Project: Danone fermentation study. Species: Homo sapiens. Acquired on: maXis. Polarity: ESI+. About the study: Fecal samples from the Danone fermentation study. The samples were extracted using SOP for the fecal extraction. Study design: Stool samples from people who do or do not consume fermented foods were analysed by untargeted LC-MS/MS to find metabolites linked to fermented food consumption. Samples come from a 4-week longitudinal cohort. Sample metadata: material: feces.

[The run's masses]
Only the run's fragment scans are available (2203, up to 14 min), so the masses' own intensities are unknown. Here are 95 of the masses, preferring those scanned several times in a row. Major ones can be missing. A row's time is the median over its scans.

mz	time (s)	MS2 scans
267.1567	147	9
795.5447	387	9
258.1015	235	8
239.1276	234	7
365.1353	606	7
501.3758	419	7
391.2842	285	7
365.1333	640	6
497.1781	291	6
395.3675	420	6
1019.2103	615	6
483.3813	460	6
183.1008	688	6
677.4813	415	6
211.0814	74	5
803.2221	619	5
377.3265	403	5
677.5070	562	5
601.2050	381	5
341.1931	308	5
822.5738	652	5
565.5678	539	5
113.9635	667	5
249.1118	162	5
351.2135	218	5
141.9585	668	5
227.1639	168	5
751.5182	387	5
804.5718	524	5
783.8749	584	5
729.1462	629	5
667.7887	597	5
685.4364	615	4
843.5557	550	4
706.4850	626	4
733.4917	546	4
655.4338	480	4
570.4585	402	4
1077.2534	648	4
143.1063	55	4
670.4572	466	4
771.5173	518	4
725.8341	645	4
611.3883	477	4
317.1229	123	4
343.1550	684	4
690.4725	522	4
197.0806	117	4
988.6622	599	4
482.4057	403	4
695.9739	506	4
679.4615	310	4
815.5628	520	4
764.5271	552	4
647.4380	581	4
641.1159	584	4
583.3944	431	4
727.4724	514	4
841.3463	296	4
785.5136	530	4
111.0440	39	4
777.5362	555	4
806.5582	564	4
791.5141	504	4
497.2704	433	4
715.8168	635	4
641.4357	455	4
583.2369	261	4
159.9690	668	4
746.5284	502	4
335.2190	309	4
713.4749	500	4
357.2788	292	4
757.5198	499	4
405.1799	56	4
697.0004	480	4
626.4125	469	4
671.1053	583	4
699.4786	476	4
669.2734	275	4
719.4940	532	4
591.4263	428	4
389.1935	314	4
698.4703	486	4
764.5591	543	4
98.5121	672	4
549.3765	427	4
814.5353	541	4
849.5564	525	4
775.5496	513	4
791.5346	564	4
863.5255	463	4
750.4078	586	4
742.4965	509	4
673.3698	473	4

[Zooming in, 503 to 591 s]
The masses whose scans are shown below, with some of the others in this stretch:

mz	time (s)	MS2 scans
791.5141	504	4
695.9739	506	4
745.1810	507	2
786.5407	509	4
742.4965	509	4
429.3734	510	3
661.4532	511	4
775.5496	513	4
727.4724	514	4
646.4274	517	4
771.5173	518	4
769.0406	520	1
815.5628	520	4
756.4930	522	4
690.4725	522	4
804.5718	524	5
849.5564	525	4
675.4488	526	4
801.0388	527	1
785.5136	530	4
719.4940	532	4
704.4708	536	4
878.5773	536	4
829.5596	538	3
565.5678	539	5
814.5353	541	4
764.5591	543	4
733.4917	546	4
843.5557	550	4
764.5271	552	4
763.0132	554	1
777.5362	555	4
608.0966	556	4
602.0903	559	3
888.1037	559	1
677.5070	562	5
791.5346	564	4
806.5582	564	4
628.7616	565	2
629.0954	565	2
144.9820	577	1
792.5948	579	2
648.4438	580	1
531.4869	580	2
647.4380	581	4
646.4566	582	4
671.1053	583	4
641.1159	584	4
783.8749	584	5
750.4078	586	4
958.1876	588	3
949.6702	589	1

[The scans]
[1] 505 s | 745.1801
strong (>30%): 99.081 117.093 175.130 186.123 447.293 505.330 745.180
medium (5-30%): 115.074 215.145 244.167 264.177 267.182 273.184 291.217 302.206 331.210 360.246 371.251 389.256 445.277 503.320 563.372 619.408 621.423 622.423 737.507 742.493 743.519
Fragments with one fitting formula: 99.081 C6H11O+.

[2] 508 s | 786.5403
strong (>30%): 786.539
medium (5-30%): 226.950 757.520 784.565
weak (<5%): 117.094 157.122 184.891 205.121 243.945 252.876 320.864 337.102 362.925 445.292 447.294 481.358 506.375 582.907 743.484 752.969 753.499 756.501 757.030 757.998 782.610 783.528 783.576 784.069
Tentative composition C46H77NO7P+. A better scan would help confirm this.

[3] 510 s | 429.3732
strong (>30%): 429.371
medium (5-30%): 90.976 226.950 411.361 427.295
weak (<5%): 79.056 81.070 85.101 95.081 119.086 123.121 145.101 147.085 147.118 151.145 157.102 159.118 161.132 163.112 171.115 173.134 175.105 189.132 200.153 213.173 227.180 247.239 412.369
Tentative composition C29H49O2+.

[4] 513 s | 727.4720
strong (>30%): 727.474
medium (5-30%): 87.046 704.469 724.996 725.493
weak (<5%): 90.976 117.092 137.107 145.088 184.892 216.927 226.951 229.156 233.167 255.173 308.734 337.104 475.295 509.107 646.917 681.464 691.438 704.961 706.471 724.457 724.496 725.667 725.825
Fragments with one fitting formula: 137.107 C8H13N2+, 117.092 C6H13O2+.

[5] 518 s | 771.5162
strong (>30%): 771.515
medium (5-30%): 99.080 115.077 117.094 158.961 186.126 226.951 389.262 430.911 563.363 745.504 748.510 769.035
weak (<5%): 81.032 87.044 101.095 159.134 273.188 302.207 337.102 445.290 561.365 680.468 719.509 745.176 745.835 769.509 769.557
Fragments with one fitting formula: 99.080 C6H11O+, 87.044 C4H7O2+.

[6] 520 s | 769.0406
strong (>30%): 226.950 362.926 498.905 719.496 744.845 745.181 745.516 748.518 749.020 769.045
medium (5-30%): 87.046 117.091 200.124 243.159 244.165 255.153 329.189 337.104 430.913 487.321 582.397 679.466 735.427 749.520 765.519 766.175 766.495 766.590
Fragments with one fitting formula: 117.091 C6H13O2+.

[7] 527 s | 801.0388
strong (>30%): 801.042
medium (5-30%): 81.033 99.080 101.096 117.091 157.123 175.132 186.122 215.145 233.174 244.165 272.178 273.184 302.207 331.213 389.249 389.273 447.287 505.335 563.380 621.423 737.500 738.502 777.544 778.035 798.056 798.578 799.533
Fragments with one fitting formula: 157.123 C9H17O2+, 117.091 C6H13O2+, 101.096 C6H13O+, 99.080 C6H11O+.

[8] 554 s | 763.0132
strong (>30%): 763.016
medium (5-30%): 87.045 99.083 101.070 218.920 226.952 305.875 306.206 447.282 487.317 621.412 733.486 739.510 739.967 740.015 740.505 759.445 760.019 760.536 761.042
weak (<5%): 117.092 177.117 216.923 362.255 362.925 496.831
Fragments with one fitting formula: 101.070 C4H9N2O+, 87.045 C4H7O2+.

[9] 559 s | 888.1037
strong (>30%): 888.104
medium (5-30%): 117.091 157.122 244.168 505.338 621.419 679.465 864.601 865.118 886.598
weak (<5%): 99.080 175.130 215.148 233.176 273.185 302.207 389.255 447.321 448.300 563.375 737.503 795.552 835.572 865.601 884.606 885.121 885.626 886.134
Fragments with one fitting formula: 117.091 C6H13O2+, 99.080 C6H11O+.

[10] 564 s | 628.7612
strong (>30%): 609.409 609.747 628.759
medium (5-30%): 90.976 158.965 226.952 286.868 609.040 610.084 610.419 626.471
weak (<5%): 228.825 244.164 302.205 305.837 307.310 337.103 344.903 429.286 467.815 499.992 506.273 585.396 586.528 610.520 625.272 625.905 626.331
Likely inorganic or metal-containing ion. A better scan would help confirm this. Confidence 0.70.

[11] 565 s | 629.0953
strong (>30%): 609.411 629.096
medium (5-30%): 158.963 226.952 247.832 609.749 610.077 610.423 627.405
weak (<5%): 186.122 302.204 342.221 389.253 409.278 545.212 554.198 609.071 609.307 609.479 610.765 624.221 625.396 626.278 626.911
Likely inorganic or metal-containing ion. A better scan would help confirm this. Confidence 0.75.

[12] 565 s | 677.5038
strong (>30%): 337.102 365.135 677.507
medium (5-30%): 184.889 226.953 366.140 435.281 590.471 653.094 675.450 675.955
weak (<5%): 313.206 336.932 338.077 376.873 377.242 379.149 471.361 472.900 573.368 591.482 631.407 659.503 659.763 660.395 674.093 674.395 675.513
Tentative composition C37H70N2NaO7+. A better scan would help confirm this.

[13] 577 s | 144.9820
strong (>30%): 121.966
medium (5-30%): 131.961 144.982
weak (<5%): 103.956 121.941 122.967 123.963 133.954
Likely inorganic or metal-containing ion. Confidence 0.80.

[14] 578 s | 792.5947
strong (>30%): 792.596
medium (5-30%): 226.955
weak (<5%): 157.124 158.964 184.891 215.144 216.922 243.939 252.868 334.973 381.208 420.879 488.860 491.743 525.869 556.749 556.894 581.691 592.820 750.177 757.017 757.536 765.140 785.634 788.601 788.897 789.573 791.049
Ion formula C44H83NNaO9+; adduct and structure open. Another ion of the same compound would help confirm this.

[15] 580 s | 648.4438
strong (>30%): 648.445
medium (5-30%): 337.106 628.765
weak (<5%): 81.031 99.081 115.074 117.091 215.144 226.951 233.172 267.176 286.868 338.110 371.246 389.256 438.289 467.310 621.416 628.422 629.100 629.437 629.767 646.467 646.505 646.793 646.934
Fragments with one fitting formula: 117.091 C6H13O2+, 99.081 C6H11O+.

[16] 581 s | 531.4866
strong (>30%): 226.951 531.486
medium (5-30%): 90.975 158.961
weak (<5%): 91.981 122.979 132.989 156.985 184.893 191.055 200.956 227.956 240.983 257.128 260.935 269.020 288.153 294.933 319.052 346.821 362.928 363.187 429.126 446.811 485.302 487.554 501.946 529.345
Tentative composition C32H64N2NaO2+. Another ion of the same compound would help confirm this. Some main peaks are unassigned, so the spectrum may be mixed.

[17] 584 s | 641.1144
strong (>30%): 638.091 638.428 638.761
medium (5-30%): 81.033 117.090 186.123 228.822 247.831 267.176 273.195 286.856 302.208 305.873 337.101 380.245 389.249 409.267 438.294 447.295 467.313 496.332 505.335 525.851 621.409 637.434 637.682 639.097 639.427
Tentative composition C30H25O16+. A better scan would help confirm this. Some main peaks are unassigned, so the spectrum may be mixed.

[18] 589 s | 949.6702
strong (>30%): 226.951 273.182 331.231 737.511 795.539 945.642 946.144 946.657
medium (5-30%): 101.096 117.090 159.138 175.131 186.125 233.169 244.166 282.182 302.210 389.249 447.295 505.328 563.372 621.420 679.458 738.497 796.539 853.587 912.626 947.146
Fragments with one fitting formula: 159.138 C9H19O2+, 101.096 C6H13O+.

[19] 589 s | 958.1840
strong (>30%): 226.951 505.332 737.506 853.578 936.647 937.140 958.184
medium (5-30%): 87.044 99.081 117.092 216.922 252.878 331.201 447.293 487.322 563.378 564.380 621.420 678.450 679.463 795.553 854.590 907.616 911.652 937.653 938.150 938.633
Fragments with one fitting formula: 99.081 C6H11O+, 87.044 C4H7O2+.

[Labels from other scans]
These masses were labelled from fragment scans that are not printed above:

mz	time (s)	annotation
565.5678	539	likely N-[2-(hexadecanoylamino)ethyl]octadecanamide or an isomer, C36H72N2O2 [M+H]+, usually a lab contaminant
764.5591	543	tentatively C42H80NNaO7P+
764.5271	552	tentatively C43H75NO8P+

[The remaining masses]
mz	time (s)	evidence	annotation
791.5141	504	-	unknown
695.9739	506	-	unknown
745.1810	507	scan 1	unknown
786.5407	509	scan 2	tentatively C46H77NO7P+
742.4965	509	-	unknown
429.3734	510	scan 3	tentatively C29H49O2+
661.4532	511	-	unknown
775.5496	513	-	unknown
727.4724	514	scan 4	unknown
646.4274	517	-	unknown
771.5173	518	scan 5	unknown
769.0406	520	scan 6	unknown
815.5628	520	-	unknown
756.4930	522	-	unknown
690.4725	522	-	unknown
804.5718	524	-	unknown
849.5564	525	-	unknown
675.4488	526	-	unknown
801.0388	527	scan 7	unknown
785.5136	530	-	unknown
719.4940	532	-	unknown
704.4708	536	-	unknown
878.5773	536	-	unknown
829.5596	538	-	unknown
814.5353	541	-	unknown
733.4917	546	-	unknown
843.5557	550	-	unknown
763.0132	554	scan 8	unknown
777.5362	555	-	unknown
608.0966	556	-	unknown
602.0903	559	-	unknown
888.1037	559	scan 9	unknown
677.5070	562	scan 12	tentatively C37H70N2NaO7+
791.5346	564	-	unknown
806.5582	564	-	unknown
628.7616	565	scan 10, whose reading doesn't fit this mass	unknown
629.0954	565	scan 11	probably an inorganic or metal-containing ion
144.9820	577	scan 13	probably an inorganic or metal-containing ion
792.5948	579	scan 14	probably C44H83NNaO9+
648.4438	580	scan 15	unknown
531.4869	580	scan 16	tentatively C32H64N2NaO2+ (the spectrum may be mixed)
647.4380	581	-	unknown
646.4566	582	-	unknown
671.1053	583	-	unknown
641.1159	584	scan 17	tentatively C30H25O16+ (the spectrum may be mixed)
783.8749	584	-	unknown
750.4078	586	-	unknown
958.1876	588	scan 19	unknown
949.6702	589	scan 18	unknown